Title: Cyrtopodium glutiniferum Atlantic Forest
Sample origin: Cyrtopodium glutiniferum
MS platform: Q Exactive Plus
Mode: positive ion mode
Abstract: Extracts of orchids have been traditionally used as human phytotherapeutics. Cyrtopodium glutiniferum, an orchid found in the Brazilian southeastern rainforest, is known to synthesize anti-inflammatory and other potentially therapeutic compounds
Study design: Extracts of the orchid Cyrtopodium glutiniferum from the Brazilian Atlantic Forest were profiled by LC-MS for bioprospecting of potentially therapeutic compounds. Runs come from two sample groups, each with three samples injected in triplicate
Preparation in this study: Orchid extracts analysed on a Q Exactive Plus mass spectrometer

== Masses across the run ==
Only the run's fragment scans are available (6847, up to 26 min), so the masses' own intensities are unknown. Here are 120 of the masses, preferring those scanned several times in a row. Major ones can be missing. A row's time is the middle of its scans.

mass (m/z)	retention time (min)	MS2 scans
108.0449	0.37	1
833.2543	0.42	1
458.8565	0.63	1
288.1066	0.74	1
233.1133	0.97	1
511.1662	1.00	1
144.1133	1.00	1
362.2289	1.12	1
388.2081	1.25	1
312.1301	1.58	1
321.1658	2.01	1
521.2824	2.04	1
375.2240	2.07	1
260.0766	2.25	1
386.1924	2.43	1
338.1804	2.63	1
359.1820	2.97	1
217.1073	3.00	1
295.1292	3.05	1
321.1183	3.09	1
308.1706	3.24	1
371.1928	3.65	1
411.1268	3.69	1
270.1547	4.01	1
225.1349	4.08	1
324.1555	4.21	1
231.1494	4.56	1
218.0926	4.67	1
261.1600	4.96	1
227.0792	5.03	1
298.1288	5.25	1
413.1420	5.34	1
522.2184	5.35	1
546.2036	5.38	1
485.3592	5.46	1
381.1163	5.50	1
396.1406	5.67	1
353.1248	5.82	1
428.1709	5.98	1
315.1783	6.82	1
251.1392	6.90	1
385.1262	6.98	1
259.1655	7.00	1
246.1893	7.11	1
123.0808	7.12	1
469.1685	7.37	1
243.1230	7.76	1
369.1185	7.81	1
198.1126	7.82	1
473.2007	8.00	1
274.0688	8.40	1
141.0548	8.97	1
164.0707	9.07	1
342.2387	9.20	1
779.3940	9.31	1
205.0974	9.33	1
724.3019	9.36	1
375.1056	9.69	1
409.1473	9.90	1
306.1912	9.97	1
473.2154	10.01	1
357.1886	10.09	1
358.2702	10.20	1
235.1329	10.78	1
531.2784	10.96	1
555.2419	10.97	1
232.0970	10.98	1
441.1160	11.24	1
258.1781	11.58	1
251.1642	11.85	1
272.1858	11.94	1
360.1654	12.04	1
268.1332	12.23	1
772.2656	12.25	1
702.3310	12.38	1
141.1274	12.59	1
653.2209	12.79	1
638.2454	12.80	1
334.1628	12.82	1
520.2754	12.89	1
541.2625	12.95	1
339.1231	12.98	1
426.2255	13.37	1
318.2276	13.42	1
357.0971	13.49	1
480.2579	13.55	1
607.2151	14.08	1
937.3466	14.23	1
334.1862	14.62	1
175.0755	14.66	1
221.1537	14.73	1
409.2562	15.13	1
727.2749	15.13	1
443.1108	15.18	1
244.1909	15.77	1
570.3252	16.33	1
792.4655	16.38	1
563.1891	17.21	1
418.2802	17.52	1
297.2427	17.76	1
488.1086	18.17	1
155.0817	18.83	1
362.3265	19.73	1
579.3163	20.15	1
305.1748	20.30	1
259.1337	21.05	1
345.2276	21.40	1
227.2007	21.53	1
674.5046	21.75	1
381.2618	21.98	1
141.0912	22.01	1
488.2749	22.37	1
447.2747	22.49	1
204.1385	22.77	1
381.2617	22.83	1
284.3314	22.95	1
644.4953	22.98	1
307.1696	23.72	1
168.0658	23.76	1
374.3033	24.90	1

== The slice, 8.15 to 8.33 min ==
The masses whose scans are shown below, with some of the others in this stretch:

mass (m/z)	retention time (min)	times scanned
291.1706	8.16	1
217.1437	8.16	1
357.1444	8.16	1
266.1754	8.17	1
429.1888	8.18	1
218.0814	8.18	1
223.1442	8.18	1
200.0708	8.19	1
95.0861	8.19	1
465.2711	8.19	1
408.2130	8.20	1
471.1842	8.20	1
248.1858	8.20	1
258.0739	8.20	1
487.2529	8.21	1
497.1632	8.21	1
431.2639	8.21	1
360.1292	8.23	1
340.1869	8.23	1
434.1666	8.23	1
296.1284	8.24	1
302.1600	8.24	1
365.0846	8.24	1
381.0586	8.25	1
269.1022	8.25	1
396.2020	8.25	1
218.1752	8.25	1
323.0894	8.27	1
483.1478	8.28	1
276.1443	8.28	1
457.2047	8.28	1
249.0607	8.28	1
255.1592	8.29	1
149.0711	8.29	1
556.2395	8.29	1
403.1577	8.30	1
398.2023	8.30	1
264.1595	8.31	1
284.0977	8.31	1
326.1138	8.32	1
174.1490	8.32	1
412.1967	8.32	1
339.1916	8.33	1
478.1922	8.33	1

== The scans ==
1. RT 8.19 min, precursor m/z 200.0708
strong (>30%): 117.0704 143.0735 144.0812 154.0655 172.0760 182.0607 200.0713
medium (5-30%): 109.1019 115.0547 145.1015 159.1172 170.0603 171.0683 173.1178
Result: Ion formula C12H10NO2+; adduct and structure open.
Peaks: 115.0547 C9H7+ (loss of C3H3NO2); 117.0704 C9H9+ (loss of C3HNO2); 143.0735 C10H9N+•; 144.0812 C10H10N+ (loss of C2O2); 154.0655 C11H8N+ (loss of CH2O2); 170.0603 C11H8NO+ (loss of CH2O); 171.0683 C11H9NO+•; 172.0760 C11H10NO+ (loss of CO); 182.0607 C12H8NO+ (loss of H2O); 200.0713 C12H10NO2+ precursor

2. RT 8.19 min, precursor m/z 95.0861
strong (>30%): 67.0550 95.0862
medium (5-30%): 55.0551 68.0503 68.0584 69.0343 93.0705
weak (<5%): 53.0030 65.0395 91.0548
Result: Mass differences fit C2H4 to 67.0550. Small ions: 93.0705 C7H9+.

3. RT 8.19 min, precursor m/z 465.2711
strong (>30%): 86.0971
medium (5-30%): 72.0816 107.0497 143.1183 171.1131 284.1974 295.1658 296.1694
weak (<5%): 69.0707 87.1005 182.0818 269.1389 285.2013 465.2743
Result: C23H37N4O6+; most likely C23H36N4O6 as [M+H]+. No structure assigned. Class: Polypeptides.
Peaks: 69.0707 C5H9+; 72.0816 C4H10N+; 86.0971 C5H12N+; 107.0497 C7H7O+; 143.1183 C7H15N2O+; 171.1131 C8H15N2O2+; 269.1389 C14H21O5+ (loss of C9H16N4O); 284.1974 C14H26N3O3+ (loss of C9H11NO3); 295.1658 C15H23N2O4+ (loss of C8H14N2O2); 465.2743 C23H37N4O6+ precursor

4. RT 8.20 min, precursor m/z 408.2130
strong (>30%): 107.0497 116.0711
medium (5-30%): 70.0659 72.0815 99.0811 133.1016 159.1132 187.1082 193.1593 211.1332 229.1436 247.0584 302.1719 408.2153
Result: C20H30N3O6+; most likely C20H29N3O6 as [M+H]+. No structure assigned. Class: Carboxylic acids and derivatives.
Peaks: 70.0659 C4H8N+; 72.0815 C4H10N+; 99.0811 C6H11O+; 107.0497 C7H7O+; 116.0711 C5H10NO2+; 133.1016 C10H13+; 159.1132 C7H15N2O2+; 187.1082 C8H15N2O3+; 193.1593 C13H21O+; 211.1332 C12H19O3+ (loss of C8H11N3O3); 229.1436 C12H21O4+ (loss of C8H9N3O2); 302.1719 C13H24N3O5+ (loss of C7H6O); 408.2153 C20H30N3O6+ precursor

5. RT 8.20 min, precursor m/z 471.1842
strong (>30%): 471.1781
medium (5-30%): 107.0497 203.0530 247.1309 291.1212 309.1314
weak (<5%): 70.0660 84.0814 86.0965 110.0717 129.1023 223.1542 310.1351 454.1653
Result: Mass differences fit C6H10O5 to 309.1314, C6H12O6 to 291.1212. Small ions: 110.0717 C5H8N3+, 107.0497 C7H7O+, 86.0965 C5H12N+, 84.0814 C5H10N+. Often a marker: 110.0717 (histidine immonium), 86.0965 (leucine or isoleucine immonium), 84.0814 (lysine or pipecolate immonium); isomers are possible.

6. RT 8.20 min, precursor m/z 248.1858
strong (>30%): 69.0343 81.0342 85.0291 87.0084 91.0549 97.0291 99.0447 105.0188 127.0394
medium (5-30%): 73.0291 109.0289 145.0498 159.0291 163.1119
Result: Small ions: 105.0188 C3H5O4+, 73.0291 C3H5O2+.

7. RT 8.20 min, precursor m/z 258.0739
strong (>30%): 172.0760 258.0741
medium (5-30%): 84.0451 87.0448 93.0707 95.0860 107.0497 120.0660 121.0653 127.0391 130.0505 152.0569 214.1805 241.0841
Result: Small ions: 172.0760 C11H10NO+, 130.0505 C5H8NO3+, 127.0391 C6H7O3+, 121.0653 C8H9O+, 120.0660 C4H10NO3+, 107.0497 C7H7O+, 95.0860 C7H11+, 93.0707 C7H9+, 87.0448 C4H7O2+, 84.0451 C4H6NO+. Often a marker: 84.0451 (glutamate or glutamine fragment); isomers are possible.

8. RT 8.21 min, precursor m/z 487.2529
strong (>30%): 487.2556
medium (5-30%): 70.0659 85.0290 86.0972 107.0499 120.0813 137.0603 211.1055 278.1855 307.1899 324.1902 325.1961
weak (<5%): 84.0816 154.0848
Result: Comes out with scan 3, and the two masses fit one molecule, C23H36N4O6, as [M+H]+ there and [M+Na]+ here. That would make the ion C23H36N4NaO6+.
Peaks: 70.0659 C4H8N+; 84.0816 C5H10N+; 85.0290 C4H5O2+; 86.0972 C5H12N+; 107.0499 C7H7O+; 120.0813 C8H10N+; 137.0603 C8H9O2+; 154.0848 C6H13NNaO2+; 278.1855 C13H25N3NaO2+; 324.1902 C14H27N3NaO4+ (loss of C9H9NO2); 487.2556 C23H36N4NaO6+ precursor

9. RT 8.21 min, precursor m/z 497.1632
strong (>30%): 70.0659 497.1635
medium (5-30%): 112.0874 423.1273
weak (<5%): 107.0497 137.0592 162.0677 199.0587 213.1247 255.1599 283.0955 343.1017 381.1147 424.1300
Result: Small ions: 112.0874 C5H10N3+, 107.0497 C7H7O+.

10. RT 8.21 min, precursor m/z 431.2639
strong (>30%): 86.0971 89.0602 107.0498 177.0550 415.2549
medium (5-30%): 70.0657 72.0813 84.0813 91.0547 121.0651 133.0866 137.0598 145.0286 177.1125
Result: Small ions: 133.0866 C6H13O3+, 121.0651 C8H9O+, 107.0498 C7H7O+, 91.0547 C7H7+, 89.0602 C4H9O2+, 86.0971 C5H12N+, 84.0813 C5H10N+, 72.0813 C4H10N+, 70.0657 C4H8N+. Often a marker: 133.0866 (polyethylene glycol unit), 89.0602 (polyethylene glycol unit), 86.0971 (leucine or isoleucine immonium); isomers are possible.

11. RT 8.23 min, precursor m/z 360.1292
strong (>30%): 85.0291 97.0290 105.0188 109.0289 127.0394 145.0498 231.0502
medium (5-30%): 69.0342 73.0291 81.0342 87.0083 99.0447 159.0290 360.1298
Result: Ion formula C15H22NO9+; adduct and structure open.
Peaks: 69.0342 C4H5O+; 73.0291 C3H5O2+; 81.0342 C5H5O+; 85.0291 C4H5O2+; 87.0083 C3H3O3+; 97.0290 C5H5O2+; 99.0447 C5H7O2+; 105.0188 C3H5O4+; 109.0289 C6H5O2+; 127.0394 C6H7O3+; 145.0498 C6H9O4+; 159.0290 C6H7O5+; 231.0502 C9H11O7+ (loss of C6H11NO2); 360.1298 C15H22NO9+ precursor

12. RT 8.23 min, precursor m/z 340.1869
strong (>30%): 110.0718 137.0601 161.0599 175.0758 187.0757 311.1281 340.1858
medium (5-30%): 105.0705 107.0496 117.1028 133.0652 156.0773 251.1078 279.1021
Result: Small ions: 156.0773 C6H10N3O2+, 117.1028 C5H13N2O+, 110.0718 C5H8N3+, 107.0496 C7H7O+, 105.0705 C8H9+. Often a marker: 110.0718 (histidine immonium); isomers are possible.

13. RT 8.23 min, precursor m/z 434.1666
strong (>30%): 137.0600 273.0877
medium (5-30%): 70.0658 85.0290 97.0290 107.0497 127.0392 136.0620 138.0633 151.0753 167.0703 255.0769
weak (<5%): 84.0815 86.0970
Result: C18H28NO11+; most likely C18H24O11 as [M+NH4]+. No structure assigned.
Peaks: 85.0290 C4H5O2+; 97.0290 C5H5O2+; 107.0497 C7H7O+; 127.0392 C6H7O3+; 137.0600 C8H9O2+; 151.0753 C9H11O2+; 167.0703 C9H11O3+

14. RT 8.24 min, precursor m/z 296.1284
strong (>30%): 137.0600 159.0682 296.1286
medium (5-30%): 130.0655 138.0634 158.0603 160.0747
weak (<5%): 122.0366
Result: C18H18NO3+; most likely C18H17NO3 as [M+H]+. No structure assigned.
Peaks: 130.0655 C9H8N+ (loss of C9H10O3); 137.0600 C8H9O2+ (loss of C10H9NO); 158.0603 C10H8NO+ (loss of C8H10O2); 159.0682 C10H9NO+•; 296.1286 C18H18NO3+ precursor

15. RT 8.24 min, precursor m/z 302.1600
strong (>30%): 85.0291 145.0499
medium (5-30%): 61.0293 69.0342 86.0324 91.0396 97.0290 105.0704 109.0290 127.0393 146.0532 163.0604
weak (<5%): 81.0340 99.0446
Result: [M+NH4]+ of Phenylethyl 2-Glucoside (C14H20O6); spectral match. OCC1OC(OCCc2ccccc2)C(O)C(O)C1O No standard was run, so an isomer is possible. Compound class: Organic oxygen compounds > Organooxygen compounds.
Peaks: 61.0293 C2H5O2+; 69.0342 C4H5O+; 81.0340 C5H5O+; 85.0291 C4H5O2+; 91.0396 C3H7O3+; 97.0290 C5H5O2+; 99.0446 C5H7O2+; 105.0704 C8H9+ (loss of C6H15NO6); 109.0290 C6H5O2+ (loss of C8H19NO4); 127.0393 C6H7O3+ (loss of C8H17NO3); 145.0499 C6H9O4+ (loss of C8H15NO2); 163.0604 C6H11O5+ (loss of C8H13NO)

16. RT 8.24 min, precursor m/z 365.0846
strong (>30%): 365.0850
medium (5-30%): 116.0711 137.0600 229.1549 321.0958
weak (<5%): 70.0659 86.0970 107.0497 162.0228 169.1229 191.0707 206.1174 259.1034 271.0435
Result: Mass differences fit CO2 to 321.0958. Small ions: 116.0711 C5H10NO2+, 107.0497 C7H7O+, 86.0970 C5H12N+, 70.0659 C4H8N+. Often a marker: 86.0970 (leucine or isoleucine immonium), 70.0659 (proline immonium); isomers are possible.

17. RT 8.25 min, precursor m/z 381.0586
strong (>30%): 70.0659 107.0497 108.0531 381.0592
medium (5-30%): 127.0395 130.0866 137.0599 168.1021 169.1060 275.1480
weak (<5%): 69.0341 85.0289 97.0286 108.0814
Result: Small ions: 130.0866 C6H12NO2+, 127.0395 C6H7O3+, 107.0497 C7H7O+, 70.0659 C4H8N+. Often a marker: 70.0659 (proline immonium); isomers are possible.

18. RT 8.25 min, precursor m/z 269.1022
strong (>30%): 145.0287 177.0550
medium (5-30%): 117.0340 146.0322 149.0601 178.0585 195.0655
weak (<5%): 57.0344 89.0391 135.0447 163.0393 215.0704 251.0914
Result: C13H17O6+; most likely C13H16O6 as [M+H]+. No structure assigned. Class: Cinnamic acids and derivatives.
Structure candidates for C13H16O6 [M+H]+, most likely first: COc1cc(C=CC(=O)O)ccc1OCC(O)CO: 0.14; none of these: 0.86
Peaks: 89.0391 C7H5+ (loss of C6H12O6); 117.0340 C8H5O+ (loss of C5H12O5); 145.0287 C9H5O2+; 149.0601 C9H9O2+ (loss of C4H8O4); 177.0550 C10H9O3+ (loss of C3H8O3); 195.0655 C10H11O4+ (loss of C3H6O2)

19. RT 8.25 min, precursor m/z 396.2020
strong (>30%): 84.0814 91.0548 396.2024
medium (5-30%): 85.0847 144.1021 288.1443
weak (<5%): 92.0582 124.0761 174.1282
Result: Best ion formula, uncertain: C20H30NO7+.
Peaks: 84.0814 C5H10N+; 91.0548 C7H7+; 144.1021 C7H14NO2+; 396.2024 C20H30NO7+ precursor

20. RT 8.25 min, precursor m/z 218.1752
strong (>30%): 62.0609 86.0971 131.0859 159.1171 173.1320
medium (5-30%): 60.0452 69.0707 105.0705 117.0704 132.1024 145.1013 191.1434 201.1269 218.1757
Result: C11H24NO3+; most likely C11H23NO3 as [M+H]+. No structure assigned.
Peaks: 60.0452 C2H6NO+ (loss of C9H18O2); 62.0609 C2H8NO+ (loss of C9H16O2); 69.0707 C5H9+ (loss of C6H15NO3); 86.0971 C5H12N+ (loss of C6H12O3); 105.0705 C8H9+; 117.0704 C9H9+; 132.1024 C6H14NO2+ (loss of C5H10O); 218.1757 C11H24NO3+ precursor

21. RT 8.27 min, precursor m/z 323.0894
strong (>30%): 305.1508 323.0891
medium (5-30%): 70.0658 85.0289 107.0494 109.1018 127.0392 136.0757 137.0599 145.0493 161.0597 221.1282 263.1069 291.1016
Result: Appears at about the same time as scan 15, and the two masses fit one molecule, C14H20O6, as [M+NH4]+ there and [M+K]+ here. Without that clue: Small ions: 127.0392 C6H7O3+, 109.1018 C8H13+, 107.0494 C7H7O+, 85.0289 C4H5O2+, 70.0658 C4H8N+. Often a marker: 70.0658 (proline immonium); isomers are possible.

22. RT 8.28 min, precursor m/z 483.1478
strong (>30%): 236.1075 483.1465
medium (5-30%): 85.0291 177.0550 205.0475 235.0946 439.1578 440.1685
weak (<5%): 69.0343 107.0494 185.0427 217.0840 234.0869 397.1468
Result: C20H28NaO12+; most likely C20H28O12 as [M+Na]+. No structure assigned.

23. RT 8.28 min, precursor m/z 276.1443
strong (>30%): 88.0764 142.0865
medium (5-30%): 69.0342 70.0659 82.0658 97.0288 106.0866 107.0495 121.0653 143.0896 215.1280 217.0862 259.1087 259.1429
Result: Best ion formula, uncertain: C12H22NO6+.
Peaks: 69.0342 C4H5O+; 70.0659 C4H8N+; 82.0658 C5H8N+ (loss of C7H14O6); 88.0764 C4H10NO+ (loss of C8H12O5); 97.0288 C5H5O2+ (loss of C7H17NO4); 106.0866 C4H12NO2+ (loss of C8H10O4); 107.0495 C7H7O+; 121.0653 C8H9O+; 142.0865 C7H12NO2+ (loss of C5H10O4); 215.1280 C11H19O4+ (loss of CH3NO2)

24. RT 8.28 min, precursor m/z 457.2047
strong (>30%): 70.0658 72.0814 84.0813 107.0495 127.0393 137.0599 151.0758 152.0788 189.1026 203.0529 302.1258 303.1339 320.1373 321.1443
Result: Small ions: 127.0393 C6H7O3+, 107.0495 C7H7O+, 84.0813 C5H10N+, 72.0814 C4H10N+, 70.0658 C4H8N+. Often a marker: 84.0813 (lysine or pipecolate immonium), 70.0658 (proline immonium); isomers are possible.

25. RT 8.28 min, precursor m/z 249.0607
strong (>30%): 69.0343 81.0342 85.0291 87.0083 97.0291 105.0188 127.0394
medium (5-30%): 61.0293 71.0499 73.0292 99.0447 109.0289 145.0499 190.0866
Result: Ion formula C9H13O8+; adduct and structure open.
Structure candidates for C9H14O9 [M+H-H2O]+, most likely first: O=C(O)CC(=O)OCC1OC(O)C(O)C(O)C1O: 0.33; O=CC(O)C(O)C(O)C(O)COC(=O)CC(=O)O: 0.04; none of these: 0.63
Peaks: 61.0293 C2H5O2+ (loss of C7H8O6); 69.0343 C4H5O+ (loss of C5H8O7); 71.0499 C4H7O+ (loss of C5H6O7); 73.0292 C3H5O2+ (loss of C6H8O6); 81.0342 C5H5O+ (loss of C4H8O7); 85.0291 C4H5O2+ (loss of C5H8O6); 87.0083 C3H3O3+ (loss of C6H10O5); 97.0291 C5H5O2+ (loss of C4H8O6); 99.0447 C5H7O2+ (loss of C4H6O6); 105.0188 C3H5O4+ (loss of C6H8O4); 109.0289 C6H5O2+ (loss of C3H8O6); 127.0394 C6H7O3+ (loss of C3H6O5); 145.0499 C6H9O4+ (loss of C3H4O4)

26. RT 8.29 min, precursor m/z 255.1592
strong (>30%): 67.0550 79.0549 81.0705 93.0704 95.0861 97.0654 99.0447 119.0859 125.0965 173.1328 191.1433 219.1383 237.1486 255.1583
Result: Ion formula C14H23O4+; adduct and structure open.
Peaks: 67.0550 C5H7+ (loss of C9H16O4); 79.0549 C6H7+ (loss of C8H16O4); 81.0705 C6H9+ (loss of C8H14O4); 93.0704 C7H9+ (loss of C7H14O4); 95.0861 C7H11+ (loss of C7H12O4); 97.0654 C6H9O+ (loss of C8H14O3); 99.0447 C5H7O2+ (loss of C9H16O2); 119.0859 C9H11+ (loss of C5H12O4); 125.0965 C8H13O+ (loss of C6H10O3); 173.1328 C13H17+; 191.1433 C13H19O+ (loss of CH2O2 + H2O); 219.1383 C14H19O2+ (loss of 2 H2O); 237.1486 C14H21O3+ (loss of H2O); 255.1583 C14H23O4+ precursor

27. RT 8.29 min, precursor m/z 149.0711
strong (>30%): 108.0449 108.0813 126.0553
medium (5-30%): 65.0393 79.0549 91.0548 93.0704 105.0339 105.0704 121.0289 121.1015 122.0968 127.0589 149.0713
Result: Best ion formula, uncertain: C8H9N2O+.

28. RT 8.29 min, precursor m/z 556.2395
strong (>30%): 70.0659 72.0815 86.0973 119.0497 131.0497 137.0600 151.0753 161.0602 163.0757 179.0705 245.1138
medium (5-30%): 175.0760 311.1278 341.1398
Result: Ion formula C26H38NO12+; adduct and structure open.
Peaks: 119.0497 C8H7O+; 131.0497 C9H7O+; 137.0600 C8H9O2+; 151.0753 C9H11O2+; 161.0602 C10H9O2+; 163.0757 C10H11O2+; 175.0760 C11H11O2+; 179.0705 C10H11O3+

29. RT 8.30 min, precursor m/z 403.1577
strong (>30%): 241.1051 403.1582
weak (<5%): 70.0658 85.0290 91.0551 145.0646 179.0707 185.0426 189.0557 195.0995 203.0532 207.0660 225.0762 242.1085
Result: C16H28NaO10+; most likely C16H28O10 as [M+Na]+. No structure assigned.
Peaks: 91.0551 C7H7+; 145.0646 C10H9O+; 179.0707 C10H11O3+; 185.0426 C6H10NaO5+; 195.0995 C9H16NaO3+; 203.0532 C6H12NaO6+; 241.1051 C10H18NaO5+ (loss of C6H10O5); 403.1582 C16H28NaO10+ precursor

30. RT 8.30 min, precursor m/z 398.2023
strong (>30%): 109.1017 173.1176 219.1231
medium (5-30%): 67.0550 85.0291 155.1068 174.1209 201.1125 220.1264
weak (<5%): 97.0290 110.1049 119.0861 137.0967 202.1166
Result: Elutes with scan 29, and the two masses fit one molecule, C16H28O10, as [M+Na]+ there and [M+NH4]+ here. That would make the ion C16H32NO10+.
Peaks: 67.0550 C5H7+; 85.0291 C4H5O2+; 109.1017 C8H13+; 155.1068 C9H15O2+; 173.1176 C9H17O3+; 201.1125 C10H17O4+ (loss of C6H15NO6); 219.1231 C10H19O5+ (loss of C6H13NO5)

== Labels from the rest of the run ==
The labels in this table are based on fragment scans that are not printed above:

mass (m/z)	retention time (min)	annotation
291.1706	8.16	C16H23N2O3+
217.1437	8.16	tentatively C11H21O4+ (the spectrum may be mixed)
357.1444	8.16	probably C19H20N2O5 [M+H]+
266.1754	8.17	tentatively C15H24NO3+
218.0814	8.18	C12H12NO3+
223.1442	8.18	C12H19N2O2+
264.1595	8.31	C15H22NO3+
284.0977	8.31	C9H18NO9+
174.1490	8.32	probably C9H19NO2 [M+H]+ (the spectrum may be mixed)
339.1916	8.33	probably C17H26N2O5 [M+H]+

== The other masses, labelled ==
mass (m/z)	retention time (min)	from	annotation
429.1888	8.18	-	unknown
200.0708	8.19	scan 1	C12H10NO2+
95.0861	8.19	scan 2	unknown
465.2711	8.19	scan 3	probably C23H36N4O6 [M+H]+
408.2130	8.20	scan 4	probably C20H29N3O6 [M+H]+
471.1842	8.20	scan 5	unknown
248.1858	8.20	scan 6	unknown
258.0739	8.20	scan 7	unknown
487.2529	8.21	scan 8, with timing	probably [M+Na]+ of the molecule that gives 465.2711 (C23H36N4O6)
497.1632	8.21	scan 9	unknown
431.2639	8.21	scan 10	unknown
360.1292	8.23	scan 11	C15H22NO9+
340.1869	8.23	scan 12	unknown
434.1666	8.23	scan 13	probably C18H24O11 [M+NH4]+
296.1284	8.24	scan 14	probably C18H17NO3 [M+H]+
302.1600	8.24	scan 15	putatively Phenylethyl 2-Glucoside or an isomer, C14H20O6 [M+NH4]+
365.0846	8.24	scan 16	unknown
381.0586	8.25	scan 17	unknown
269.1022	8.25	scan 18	probably C13H16O6 [M+H]+
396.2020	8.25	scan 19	tentatively C20H30NO7+
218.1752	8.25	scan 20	probably C11H23NO3 [M+H]+
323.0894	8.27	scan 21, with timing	probably [M+K]+ of the molecule that gives 302.1600 (putatively Phenylethyl 2-Glucoside or an isomer)
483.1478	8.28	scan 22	probably C20H28O12 [M+Na]+
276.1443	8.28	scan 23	tentatively C12H22NO6+
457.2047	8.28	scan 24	unknown
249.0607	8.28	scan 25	C9H13O8+
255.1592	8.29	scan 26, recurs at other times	C14H23O4+ (perhaps background, or a peak's tail)
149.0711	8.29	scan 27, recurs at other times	tentatively C8H9N2O+ (perhaps background, or a peak's tail)
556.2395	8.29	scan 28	C26H38NO12+
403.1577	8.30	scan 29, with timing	probably [M+Na]+ of the molecule that gives 398.2023 (C16H28O10)
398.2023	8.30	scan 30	probably C16H28O10 [M+NH4]+
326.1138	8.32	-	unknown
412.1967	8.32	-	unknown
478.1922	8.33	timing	probably [M+NH4]+ of the molecule that gives 483.1478 (C20H28O12)

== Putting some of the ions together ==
- At 8.19 min, 2 masses probably come from one molecule, C23H36N4O6: 465.2711 [M+H]+ and 487.2529 [M+Na]+.
- At 8.24 min, 2 masses probably come from one molecule, putatively Phenylethyl 2-Glucoside or an isomer (C14H20O6): 302.1600 [M+NH4]+ and 323.0894 [M+K]+.
- At 8.28 min, 2 masses probably come from one molecule, C20H28O12: 483.1478 [M+Na]+ and 478.1922 [M+NH4]+.
- At 8.30 min, 2 masses probably come from one molecule, C16H28O10: 398.2023 [M+NH4]+ and 403.1577 [M+Na]+.